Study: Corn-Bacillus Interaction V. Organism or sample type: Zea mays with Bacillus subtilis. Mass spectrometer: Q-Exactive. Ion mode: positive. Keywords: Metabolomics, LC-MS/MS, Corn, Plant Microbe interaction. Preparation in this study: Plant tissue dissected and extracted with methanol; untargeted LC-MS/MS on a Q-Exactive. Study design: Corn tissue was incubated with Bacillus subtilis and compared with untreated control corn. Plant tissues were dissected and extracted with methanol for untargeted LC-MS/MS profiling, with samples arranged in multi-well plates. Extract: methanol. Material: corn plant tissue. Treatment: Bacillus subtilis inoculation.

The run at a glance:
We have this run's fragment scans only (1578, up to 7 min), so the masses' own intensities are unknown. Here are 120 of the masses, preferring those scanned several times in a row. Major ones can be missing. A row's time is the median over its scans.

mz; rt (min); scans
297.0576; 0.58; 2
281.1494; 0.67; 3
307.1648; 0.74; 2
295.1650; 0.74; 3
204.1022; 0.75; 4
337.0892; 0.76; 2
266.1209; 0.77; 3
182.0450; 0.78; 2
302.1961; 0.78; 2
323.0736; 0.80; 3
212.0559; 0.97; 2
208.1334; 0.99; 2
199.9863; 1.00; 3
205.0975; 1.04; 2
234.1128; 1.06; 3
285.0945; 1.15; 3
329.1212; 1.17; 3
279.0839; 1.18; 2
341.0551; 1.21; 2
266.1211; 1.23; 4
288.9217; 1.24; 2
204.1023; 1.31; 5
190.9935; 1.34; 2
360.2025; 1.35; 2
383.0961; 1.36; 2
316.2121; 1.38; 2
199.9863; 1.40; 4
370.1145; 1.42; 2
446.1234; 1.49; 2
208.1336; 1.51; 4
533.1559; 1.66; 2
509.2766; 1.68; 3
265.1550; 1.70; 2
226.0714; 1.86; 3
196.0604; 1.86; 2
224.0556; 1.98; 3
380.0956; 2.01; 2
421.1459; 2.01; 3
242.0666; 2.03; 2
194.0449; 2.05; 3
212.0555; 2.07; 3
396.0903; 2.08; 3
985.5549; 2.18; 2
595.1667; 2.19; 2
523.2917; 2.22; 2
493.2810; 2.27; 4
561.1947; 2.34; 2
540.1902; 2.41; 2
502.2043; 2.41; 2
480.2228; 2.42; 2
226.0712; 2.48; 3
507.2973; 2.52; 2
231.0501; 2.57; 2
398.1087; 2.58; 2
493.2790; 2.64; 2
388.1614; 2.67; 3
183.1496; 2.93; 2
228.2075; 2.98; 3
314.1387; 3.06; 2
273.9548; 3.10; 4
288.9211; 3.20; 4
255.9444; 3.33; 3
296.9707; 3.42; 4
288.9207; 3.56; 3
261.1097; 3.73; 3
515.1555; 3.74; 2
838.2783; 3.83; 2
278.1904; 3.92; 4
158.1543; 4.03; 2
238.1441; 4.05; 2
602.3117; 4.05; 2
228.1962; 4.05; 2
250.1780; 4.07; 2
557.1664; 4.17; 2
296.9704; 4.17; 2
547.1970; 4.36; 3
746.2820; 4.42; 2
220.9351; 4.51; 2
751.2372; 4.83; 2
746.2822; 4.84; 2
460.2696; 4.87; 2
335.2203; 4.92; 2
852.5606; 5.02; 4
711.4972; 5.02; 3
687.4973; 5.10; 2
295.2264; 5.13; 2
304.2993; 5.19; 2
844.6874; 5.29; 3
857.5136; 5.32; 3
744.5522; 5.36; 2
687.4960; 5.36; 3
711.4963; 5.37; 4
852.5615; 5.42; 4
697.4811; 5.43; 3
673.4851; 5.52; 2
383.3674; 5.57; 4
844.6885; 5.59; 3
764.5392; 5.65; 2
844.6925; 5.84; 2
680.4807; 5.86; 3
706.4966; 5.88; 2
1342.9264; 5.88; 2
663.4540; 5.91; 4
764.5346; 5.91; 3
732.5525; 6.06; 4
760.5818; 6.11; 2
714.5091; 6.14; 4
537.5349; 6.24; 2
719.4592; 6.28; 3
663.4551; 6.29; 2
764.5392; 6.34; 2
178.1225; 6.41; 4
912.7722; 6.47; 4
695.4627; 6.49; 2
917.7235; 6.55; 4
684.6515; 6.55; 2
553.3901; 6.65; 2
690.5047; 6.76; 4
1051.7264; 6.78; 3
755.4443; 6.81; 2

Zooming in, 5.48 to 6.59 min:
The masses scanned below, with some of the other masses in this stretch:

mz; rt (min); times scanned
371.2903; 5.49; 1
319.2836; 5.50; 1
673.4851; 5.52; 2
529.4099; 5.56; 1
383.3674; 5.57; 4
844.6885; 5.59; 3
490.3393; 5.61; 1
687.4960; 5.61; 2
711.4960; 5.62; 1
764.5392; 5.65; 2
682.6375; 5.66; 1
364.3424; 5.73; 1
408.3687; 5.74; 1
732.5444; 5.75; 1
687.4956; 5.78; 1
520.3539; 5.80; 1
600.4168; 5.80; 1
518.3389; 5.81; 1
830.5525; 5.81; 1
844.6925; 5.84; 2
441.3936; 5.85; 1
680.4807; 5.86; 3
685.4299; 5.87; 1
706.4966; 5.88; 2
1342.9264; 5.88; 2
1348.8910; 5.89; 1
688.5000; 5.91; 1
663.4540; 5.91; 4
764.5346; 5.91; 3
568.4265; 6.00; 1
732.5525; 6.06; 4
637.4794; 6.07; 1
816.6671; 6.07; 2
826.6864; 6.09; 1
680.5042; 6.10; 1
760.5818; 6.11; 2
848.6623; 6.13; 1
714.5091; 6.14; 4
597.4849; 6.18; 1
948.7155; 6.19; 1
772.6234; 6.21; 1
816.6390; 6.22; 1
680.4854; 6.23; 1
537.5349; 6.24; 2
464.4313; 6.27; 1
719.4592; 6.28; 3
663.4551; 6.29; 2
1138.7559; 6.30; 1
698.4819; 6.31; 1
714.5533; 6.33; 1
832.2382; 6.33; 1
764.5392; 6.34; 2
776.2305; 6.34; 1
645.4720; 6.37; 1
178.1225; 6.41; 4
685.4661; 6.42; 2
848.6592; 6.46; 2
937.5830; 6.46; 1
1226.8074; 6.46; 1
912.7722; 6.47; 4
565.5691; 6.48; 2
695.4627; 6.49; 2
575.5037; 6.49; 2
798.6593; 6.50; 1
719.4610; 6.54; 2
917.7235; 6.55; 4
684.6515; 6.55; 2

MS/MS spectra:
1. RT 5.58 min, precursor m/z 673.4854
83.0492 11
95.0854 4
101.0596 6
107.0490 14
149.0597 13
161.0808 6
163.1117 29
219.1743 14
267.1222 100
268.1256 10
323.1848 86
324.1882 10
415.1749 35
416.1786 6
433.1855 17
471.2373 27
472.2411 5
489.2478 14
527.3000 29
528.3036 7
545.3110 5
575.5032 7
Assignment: Best ion formula, uncertain: C37H70O8P+. A better scan would help confirm this.
Assigned peaks: 83.0492: C5H7O+; 95.0854: C7H11+; 101.0596: C5H9O2+; 107.0490: C7H7O+; 149.0597: C9H9O2+; 161.0808: C7H13O4+; 163.1117: C11H15O+; 219.1743: C15H23O+; 267.1222: C14H19O5+; 323.1848: C18H27O5+; 575.5032: C37H67O4+ (H3PO4 lost)

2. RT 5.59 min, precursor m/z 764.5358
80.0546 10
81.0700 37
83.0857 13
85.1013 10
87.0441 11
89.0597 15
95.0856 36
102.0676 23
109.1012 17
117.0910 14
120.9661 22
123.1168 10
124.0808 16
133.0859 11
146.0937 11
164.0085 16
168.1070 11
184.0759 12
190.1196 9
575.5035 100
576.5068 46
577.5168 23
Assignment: Fragments with one fitting formula: 123.1168 C9H15+, 109.1012 C8H13+, 95.0856 C7H11+, 89.0597 C4H9O2+, 87.0441 C4H7O2+, 85.1013 C6H13+, 83.0857 C6H11+, 81.0700 C6H9+.

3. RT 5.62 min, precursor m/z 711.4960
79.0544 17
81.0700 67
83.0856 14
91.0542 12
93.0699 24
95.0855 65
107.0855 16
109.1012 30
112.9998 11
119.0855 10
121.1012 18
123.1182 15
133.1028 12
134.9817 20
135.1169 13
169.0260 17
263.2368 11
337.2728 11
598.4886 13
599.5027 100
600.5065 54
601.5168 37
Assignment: Likely CCCCCC=CCC=CCCCCCCCC(=O)OCC(COP(=O)(O)OC)OC(=O)CCCCCCCC=CCC=CCCCCC or a close isomer (C40H71O8P, [M+H]+).
Ranked candidates for C40H71O8P [M+H]+: CCCCCC=CCC=CCCCCCCCC(=O)OCC(COP(=O)(O)OC)OC(=O)CCCCCCCC=CCC=CCCCCC, p=0.22; something else, p=0.78
Assigned peaks: 79.0544: C6H7+; 81.0700: C6H9+; 83.0856: C6H11+; 91.0542: C7H7+; 93.0699: C7H9+; 95.0855: C7H11+; 107.0855: C8H11+; 109.1012: C8H13+; 112.9998: CH6O4P+; 119.0855: C9H11+; 121.1012: C9H13+; 135.1169: C10H15+; 169.0260: C4H10O5P+; 263.2368: C18H31O+; 337.2728: C21H37O3+; 599.5027: C39H67O4+ (CH5O4P lost); 601.5168: C39H69O4+ (CH3O4P lost)

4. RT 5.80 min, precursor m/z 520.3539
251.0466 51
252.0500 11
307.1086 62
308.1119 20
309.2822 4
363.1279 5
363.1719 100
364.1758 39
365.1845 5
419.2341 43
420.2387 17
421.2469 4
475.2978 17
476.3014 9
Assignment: [M+NH4]+ of C30H47O4P; best candidate, uncertain: bis(2,4-ditert-butylphenyl) ethyl phosphate, CCOP(=O)(Oc1ccc(C(C)(C)C)cc1C(C)(C)C)Oc1ccc(C(C)(C)C)cc1C(C)(C)C.
Ranked candidates for C30H47O4P [M+NH4]+: bis(2,4-ditert-butylphenyl) ethyl phosphate, CCOP(=O)(Oc1ccc(C(C)(C)C)cc1C(C)(C)C)Oc1ccc(C(C)(C)C)cc1C(C)(C)C, p=0.67; something else, p=0.33
Assigned peaks: 251.0466: C12H12O4P+; 307.1086: C16H20O4P+; 363.1719: C20H28O4P+ (C10H23N lost); 419.2341: C24H36O4P+ (C6H15N lost); 475.2978: C28H44O4P+ (C2H7N lost)

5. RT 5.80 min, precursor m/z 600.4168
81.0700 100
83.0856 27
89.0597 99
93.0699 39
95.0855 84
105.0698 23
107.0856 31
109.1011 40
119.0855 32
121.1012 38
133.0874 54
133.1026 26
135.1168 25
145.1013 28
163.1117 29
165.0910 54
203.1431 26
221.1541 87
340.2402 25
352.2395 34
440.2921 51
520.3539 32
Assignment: Fragments with one fitting formula: 145.1013 C11H13+, 135.1168 C10H15+, 121.1012 C9H13+, 119.0855 C9H11+, 109.1011 C8H13+, 107.0856 C8H11+, 105.0698 C8H9+, 95.0855 C7H11+, 93.0699 C7H9+, 89.0597 C4H9O2+, 83.0856 C6H11+, 81.0700 C6H9+.

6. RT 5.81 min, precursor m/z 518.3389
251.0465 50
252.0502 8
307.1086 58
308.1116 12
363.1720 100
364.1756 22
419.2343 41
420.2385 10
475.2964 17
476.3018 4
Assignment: Best ion formula, uncertain: C30H49NO4P+.
Assigned peaks: 251.0465: C12H12O4P+; 307.1086: C16H20O4P+; 363.1720: C20H28O4P+ (C10H21N lost); 419.2343: C24H36O4P+ (C6H13N lost); 475.2964: C28H44O4P+ (C2H5N lost)

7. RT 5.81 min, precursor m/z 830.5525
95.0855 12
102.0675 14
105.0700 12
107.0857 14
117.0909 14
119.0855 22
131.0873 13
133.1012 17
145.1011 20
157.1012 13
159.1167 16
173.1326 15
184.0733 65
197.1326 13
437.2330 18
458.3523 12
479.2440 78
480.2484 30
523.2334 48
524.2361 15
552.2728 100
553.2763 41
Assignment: Fragments with one fitting formula: 173.1326 C13H17+, 159.1167 C12H15+, 157.1012 C12H13+, 145.1011 C11H13+, 133.1012 C10H13+, 119.0855 C9H11+, 107.0857 C8H11+, 105.0700 C8H9+, 95.0855 C7H11+.

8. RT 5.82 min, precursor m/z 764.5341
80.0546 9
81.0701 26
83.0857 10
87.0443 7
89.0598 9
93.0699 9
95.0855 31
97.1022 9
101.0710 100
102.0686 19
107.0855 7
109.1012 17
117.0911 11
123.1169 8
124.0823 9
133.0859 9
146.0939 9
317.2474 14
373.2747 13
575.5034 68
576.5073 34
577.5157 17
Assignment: Fragments with one fitting formula: 123.1169 C9H15+, 117.0911 C6H13O2+, 109.1012 C8H13+, 107.0855 C8H11+, 101.0710 C4H9N2O+, 95.0855 C7H11+, 93.0699 C7H9+, 89.0598 C4H9O2+, 87.0443 C4H7O2+, 83.0857 C6H11+, 81.0701 C6H9+.

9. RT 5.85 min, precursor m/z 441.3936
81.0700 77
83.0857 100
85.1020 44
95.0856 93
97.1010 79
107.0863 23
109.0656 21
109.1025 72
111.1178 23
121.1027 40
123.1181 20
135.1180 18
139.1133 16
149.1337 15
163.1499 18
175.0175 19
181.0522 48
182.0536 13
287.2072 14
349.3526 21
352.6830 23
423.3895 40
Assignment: Tentative formulas, best first: C27H53O4+, score 0.70. If right, neutral C27H52O4, [M+H]+. If C27H53O4+: assigned ions: 111.1178 C8H15+, 109.0656 C7H9O+, 107.0863 C8H11+, 97.1010 C7H13+, 95.0856 C7H11+, 85.1020 C6H13+, 83.0857 C6H11+, 81.0700 C6H9+.

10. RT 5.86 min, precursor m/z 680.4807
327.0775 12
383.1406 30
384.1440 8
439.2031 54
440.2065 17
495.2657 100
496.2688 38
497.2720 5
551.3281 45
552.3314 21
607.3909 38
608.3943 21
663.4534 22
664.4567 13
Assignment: [M+NH4]+ of C42H63O4P, probably Tris(2,4-di-tert-butylphenyl)phosphate, CC(C)(C)c1ccc(OP(=O)(Oc2ccc(C(C)(C)C)cc2C(C)(C)C)Oc2ccc(C(C)(C)C)cc2C(C)(C)C)c(C(C)(C)C)c1. Likely class: Organic phosphoric acids and derivatives.
Ranked candidates for C42H63O4P [M+NH4]+: Tris(2,4-di-tert-butylphenyl)phosphate, CC(C)(C)c1ccc(OP(=O)(Oc2ccc(C(C)(C)C)cc2C(C)(C)C)Oc2ccc(C(C)(C)C)cc2C(C)(C)C)c(C(C)(C)C)c1, p=0.86; something else, p=0.14
Assigned peaks: 327.0775: C18H16O4P+; 383.1406: C22H24O4P+; 439.2031: C26H32O4P+; 495.2657: C30H40O4P+ (C12H27N lost); 551.3281: C34H48O4P+ (C8H19N lost); 607.3909: C38H56O4P+ (C4H11N lost); 663.4534: C42H64O4P+ (NH3 lost)

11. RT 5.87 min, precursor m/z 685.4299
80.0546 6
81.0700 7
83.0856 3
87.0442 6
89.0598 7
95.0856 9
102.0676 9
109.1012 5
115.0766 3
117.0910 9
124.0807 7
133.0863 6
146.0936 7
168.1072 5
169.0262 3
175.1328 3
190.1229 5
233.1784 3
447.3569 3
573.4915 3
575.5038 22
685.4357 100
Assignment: Fragments with one fitting formula: 133.0863 C6H13O3+, 109.1012 C8H13+, 95.0856 C7H11+, 89.0598 C4H9O2+, 87.0442 C4H7O2+, 83.0856 C6H11+, 81.0700 C6H9+.

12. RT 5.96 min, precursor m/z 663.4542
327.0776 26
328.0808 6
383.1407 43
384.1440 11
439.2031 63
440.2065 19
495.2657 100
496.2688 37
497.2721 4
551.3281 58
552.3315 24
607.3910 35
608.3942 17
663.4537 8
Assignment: Appears at about the same time as scan 10, and the two masses fit one molecule, C42H63O4P, as [M+NH4]+ there and [M+H]+ here. Tris(2,4-di-tert-butylphenyl)phosphate, C42H63O4P, [M+H]+, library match (level 2). SMILES CC(C)(C)c1ccc(OP(=O)(Oc2ccc(C(C)(C)C)cc2C(C)(C)C)Oc2ccc(C(C)(C)C)cc2C(C)(C)C)c(C(C)(C)C)c1. Belongs to Organic phosphoric acids and derivatives.
Assigned peaks: 327.0776: C18H16O4P+; 383.1407: C22H24O4P+; 439.2031: C26H32O4P+; 495.2657: C30H40O4P+ (C12H24 lost); 551.3281: C34H48O4P+ (C8H16 lost); 607.3910: C38H56O4P+ (C4H8 lost); 663.4537: C42H64O4P+ (precursor)

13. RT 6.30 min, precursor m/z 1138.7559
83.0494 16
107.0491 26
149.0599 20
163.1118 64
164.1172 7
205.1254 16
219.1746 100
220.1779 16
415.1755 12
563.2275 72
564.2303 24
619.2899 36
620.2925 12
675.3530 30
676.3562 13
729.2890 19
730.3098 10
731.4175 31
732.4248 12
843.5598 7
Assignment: Best ion formula, uncertain: C69H104NO12+.
Ranked candidates for C69H100O12 [M+NH4]+: CC(C)(C)c1cc(CCC(=O)OC(OC(=O)CCc2cc(C(C)(C)C)c(O)c(C(C)(C)C)c2)(OC(=O)CCc2cc(C(C)(C)C)c(O)c(C(C)(C)C)c2)OC(=O)CCc2cc(C(C)(C)C)c(O)c(C(C)(C)C)c2)cc(C(C)(C)C)c1O, p=0.11; CC(C)(C)c1cc(CCC(=O)OCC(COC(=O)CCc2cc(C(C)(C)C)c(O)c(C(C)(C)C)c2)(COC(=O)CCc2cc(C(C)(C)C)c(O)c(C(C)(C)C)c2)COC(=O)CCc2cc(C(C)(C)C)c(O)c(C(C)(C)C)c2)ccc1O, p=0.09; something else, p=0.80
Assigned peaks: 83.0494: C5H7O+; 107.0491: C7H7O+; 149.0599: C9H9O2+; 163.1118: C11H15O+; 219.1746: C15H23O+; 415.1755: C23H27O7+; 675.3530: C40H51O9+; 729.2890: C41H45O12+; 731.4175: C44H59O9+; 732.4248: C47H58NO6+

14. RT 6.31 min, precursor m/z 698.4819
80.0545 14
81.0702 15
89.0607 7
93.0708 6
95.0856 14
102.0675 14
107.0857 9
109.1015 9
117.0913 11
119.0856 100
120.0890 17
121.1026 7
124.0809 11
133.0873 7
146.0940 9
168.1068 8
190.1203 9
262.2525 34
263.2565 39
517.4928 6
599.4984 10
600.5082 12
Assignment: Fragments with one fitting formula: 119.0856 C9H11+, 117.0913 C6H13O2+, 109.1015 C8H13+, 107.0857 C8H11+, 95.0856 C7H11+, 81.0702 C6H9+.

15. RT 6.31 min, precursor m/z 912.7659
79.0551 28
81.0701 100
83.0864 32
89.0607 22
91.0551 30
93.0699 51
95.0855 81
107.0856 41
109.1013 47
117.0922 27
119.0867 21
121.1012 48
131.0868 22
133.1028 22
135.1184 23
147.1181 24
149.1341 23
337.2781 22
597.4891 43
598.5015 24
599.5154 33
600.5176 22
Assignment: The ion is C57H102NO7+. A better scan would help confirm this.
Assigned peaks: 79.0551: C6H7+; 81.0701: C6H9+; 83.0864: C6H11+; 91.0551: C7H7+; 93.0699: C7H9+; 95.0855: C7H11+; 107.0856: C8H11+; 109.1013: C8H13+; 121.1012: C9H13+; 337.2781: C24H35N+•; 597.4891: C39H65O4+; 598.5015: C35H68NO6+; 600.5176: C35H70NO6+

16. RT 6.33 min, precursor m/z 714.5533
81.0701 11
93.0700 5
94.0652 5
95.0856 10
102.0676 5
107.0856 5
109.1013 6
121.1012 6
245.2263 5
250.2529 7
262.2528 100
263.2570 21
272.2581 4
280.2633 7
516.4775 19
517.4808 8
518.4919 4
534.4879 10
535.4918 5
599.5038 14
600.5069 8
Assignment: A weak lead: HexCer 34:2;O3, C40H75NO9, [M+H]+.
Assigned peaks: 81.0701: C6H9+; 93.0700: C7H9+; 94.0652: C6H8N+; 95.0856: C7H11+; 107.0856: C8H11+; 109.1013: C8H13+; 121.1012: C9H13+; 245.2263: C18H29+; 250.2529: C17H32N+; 262.2528: C18H32N+; 272.2581: C16H34NO2+; 280.2633: C18H34NO+; 516.4775: C34H62NO2+ (C6H14O7 lost); 518.4919: C34H64NO2+ (C6H12O7 lost); 534.4879: C34H64NO3+ (C6H12O6 lost); 599.5038: C39H67O4+

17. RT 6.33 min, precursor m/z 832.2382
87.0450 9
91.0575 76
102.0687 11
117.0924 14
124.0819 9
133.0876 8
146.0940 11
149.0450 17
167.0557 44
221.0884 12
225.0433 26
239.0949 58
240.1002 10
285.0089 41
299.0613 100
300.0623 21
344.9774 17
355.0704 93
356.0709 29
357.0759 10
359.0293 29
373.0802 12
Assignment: Reads as siloxane background ion.

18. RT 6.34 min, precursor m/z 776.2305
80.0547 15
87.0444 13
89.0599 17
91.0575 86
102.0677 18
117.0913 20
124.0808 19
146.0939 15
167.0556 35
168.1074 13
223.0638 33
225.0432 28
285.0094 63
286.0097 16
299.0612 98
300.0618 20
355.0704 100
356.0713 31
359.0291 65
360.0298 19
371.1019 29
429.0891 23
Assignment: Reads as siloxane background ion.

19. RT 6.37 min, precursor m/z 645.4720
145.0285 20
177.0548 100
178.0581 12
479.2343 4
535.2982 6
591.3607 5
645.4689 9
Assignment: C37H66NaO7+; most likely C37H66O7 as [M+Na]+. No structure assigned. Another ion of the same compound would help confirm this.
Assigned peaks: 145.0285: C9H5O2+; 177.0548: C10H9O3+; 645.4689: C37H66NaO7+ (precursor)

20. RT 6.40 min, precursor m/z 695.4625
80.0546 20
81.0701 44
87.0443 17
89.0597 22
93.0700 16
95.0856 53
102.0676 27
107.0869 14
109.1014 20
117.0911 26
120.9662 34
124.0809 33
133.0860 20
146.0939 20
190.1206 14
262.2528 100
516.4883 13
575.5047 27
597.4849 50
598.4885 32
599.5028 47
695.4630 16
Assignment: The ion is C37H69NaO8P+. Likely class: Glycerophospholipids. A better scan would help confirm this.
Assigned peaks: 81.0701: C6H9+; 87.0443: C4H7O2+; 93.0700: C7H9+; 95.0856: C7H11+; 109.1014: C8H13+; 117.0911: C6H13O2+; 597.4849: C37H66NaO4+ (H3PO4 lost); 599.5028: C37H68NaO4+ (HO4P lost); 695.4630: C37H69NaO8P+ (precursor)

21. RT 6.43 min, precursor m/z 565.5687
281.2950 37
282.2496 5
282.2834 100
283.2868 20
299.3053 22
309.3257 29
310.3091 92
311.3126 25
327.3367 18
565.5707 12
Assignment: The ion is C36H73N2O2+. Likely class: Fatty Acyls.
Assigned peaks: 281.2950: C18H37N2+; 299.3053: C18H39N2O+; 309.3257: C20H41N2+; 310.3091: C20H40NO+; 327.3367: C20H43N2O+; 565.5707: C36H73N2O2+ (precursor)

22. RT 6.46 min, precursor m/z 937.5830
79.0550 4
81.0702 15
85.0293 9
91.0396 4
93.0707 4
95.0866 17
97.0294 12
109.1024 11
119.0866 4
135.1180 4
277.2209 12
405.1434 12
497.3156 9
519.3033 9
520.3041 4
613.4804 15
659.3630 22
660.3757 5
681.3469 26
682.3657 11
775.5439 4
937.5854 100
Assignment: Fragments with one fitting formula: 93.0707 C7H9+, 91.0396 C3H7O3+, 85.0293 C4H5O2+, 81.0702 C6H9+, 79.0550 C6H7+.

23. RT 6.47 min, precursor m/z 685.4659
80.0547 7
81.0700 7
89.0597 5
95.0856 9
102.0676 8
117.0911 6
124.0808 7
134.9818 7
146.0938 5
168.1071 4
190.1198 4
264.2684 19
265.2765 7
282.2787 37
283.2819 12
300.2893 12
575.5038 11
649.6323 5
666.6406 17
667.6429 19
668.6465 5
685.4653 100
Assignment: Fragments with one fitting formula: 117.0911 C6H13O2+, 95.0856 C7H11+, 89.0597 C4H9O2+, 81.0700 C6H9+.

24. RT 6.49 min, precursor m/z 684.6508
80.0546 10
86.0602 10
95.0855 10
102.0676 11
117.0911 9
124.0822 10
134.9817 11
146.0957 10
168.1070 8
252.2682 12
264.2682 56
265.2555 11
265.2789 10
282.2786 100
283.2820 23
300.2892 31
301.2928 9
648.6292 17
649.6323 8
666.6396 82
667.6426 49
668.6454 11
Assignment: C42H86NO5+; most likely C42H85NO5 as [M+H]+. No structure assigned.
Assigned peaks: 86.0602: C4H8NO+; 95.0855: C7H11+; 117.0911: C6H13O2+; 146.0957: C10H12N+; 252.2682: C17H34N+; 264.2682: C18H34N+; 282.2786: C18H36NO+; 300.2892: C18H38NO2+; 648.6292: C42H82NO3+ (2 H2O lost); 666.6396: C42H84NO4+ (H2O lost)

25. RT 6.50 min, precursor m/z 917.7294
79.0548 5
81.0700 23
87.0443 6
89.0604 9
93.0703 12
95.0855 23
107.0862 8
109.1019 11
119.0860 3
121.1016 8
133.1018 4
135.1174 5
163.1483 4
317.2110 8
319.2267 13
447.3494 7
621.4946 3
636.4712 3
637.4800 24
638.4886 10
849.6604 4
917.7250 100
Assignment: Fragments with one fitting formula: 163.1483 C12H19+, 135.1174 C10H15+, 133.1018 C10H13+, 121.1016 C9H13+, 119.0860 C9H11+, 109.1019 C8H13+, 107.0862 C8H11+, 95.0855 C7H11+, 93.0703 C7H9+, 89.0604 C4H9O2+, 87.0443 C4H7O2+, 81.0700 C6H9+, 79.0548 C6H7+.

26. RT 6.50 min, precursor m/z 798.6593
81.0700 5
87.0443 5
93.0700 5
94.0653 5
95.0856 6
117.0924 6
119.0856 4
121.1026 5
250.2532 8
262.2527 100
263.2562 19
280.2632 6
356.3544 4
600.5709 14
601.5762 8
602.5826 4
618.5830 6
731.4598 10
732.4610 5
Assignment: Fragments with one fitting formula: 95.0856 C7H11+, 81.0700 C6H9+.

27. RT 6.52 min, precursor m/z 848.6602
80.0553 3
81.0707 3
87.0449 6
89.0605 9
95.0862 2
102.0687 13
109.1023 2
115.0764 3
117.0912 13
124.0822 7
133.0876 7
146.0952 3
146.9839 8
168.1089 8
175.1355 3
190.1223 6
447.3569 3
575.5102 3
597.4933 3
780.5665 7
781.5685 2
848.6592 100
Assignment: Best ion formula, uncertain: C48H91NNaO9+. Another ion of the same compound would help confirm this.

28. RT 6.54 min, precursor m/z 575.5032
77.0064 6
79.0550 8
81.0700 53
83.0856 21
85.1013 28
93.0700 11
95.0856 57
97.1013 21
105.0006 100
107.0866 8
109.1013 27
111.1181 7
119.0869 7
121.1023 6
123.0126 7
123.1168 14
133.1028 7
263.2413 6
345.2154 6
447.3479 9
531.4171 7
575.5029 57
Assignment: Fragments with one fitting formula: 123.1168 C9H15+, 109.1013 C8H13+, 97.1013 C7H13+, 95.0856 C7H11+, 93.0700 C7H9+, 85.1013 C6H13+, 83.0856 C6H11+, 81.0700 C6H9+, 79.0550 C6H7+.

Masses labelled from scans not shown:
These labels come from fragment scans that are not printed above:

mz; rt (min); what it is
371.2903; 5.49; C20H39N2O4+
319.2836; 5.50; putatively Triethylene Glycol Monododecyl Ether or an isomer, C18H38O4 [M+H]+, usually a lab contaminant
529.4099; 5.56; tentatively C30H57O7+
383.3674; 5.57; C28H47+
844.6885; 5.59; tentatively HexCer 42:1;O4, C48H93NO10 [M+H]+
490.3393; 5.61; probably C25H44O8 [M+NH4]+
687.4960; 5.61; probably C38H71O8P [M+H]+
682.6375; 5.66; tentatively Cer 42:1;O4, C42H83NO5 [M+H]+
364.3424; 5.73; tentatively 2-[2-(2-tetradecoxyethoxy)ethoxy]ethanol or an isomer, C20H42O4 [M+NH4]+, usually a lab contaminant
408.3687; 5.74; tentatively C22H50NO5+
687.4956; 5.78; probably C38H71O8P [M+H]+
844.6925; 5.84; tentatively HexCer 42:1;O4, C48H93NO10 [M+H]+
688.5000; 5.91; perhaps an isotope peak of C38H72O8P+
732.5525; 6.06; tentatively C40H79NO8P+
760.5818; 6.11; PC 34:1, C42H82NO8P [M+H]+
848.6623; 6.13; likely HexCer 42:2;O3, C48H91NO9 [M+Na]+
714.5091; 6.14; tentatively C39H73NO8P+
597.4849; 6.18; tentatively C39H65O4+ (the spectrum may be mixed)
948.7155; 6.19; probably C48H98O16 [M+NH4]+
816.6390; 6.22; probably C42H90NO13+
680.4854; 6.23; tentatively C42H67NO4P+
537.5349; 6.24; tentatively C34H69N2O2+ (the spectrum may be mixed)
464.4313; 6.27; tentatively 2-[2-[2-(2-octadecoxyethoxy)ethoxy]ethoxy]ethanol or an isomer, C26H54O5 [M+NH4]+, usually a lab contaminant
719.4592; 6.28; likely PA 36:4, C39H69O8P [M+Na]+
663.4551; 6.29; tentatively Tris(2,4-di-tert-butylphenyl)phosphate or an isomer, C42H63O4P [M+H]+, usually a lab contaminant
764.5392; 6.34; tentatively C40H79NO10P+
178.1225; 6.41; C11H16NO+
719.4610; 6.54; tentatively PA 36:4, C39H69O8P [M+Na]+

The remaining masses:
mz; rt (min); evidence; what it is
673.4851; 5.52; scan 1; tentatively C37H70O8P+
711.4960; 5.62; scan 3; likely CCCCCC=CCC=CCCCCCCCC(=O)OCC(COP(=O)(O)OC)OC(=O)CCCCCCCC=CCC=CCCCCC or an isomer, C40H71O8P [M+H]+
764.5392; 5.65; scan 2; no label
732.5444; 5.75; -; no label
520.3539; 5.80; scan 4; tentatively bis(2,4-ditert-butylphenyl) ethyl phosphate, C30H47O4P [M+NH4]+, usually a lab contaminant
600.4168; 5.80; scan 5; no label
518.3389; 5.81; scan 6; tentatively C30H49NO4P+
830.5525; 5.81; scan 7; no label
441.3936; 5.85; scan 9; no label
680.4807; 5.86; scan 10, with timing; probably [M+NH4]+ of the molecule that gives 663.4540 (putatively Tris(2,4-di-tert-butylphenyl)phosphate), usually a lab contaminant
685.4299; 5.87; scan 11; no label
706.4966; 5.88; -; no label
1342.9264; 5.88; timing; probably [2M+NH4]+ of the molecule that gives 663.4540 (putatively Tris(2,4-di-tert-butylphenyl)phosphate), usually a lab contaminant
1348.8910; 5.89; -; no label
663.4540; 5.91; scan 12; putatively Tris(2,4-di-tert-butylphenyl)phosphate, C42H63O4P [M+H]+, usually a lab contaminant
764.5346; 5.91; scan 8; no label
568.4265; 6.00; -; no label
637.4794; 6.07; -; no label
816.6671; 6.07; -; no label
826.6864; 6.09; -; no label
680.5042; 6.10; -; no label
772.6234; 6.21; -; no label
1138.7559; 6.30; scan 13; tentatively C69H104NO12+
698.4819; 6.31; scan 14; no label
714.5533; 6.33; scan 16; tentatively HexCer 34:2;O3, C40H75NO9 [M+H]+
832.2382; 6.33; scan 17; probably a siloxane background ion
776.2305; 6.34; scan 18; probably a siloxane background ion
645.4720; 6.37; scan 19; probably C37H66O7 [M+Na]+
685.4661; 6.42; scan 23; no label
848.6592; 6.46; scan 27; tentatively C48H91NNaO9+
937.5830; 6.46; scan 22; no label
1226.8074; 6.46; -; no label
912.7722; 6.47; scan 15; probably C57H102NO7+
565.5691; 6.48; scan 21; C36H73N2O2+
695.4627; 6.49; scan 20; probably C37H69NaO8P+
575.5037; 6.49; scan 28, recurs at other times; no label (perhaps background, or a peak's tail)
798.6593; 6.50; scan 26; no label
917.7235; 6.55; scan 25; no label
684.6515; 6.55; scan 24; probably C42H85NO5 [M+H]+

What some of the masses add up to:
- At 5.91 min, 3 masses probably come from one molecule, putatively Tris(2,4-di-tert-butylphenyl)phosphate (C42H63O4P), usually a lab contaminant: 663.4540 [M+H]+, 680.4807 [M+NH4]+ and 1342.9264 [2M+NH4]+.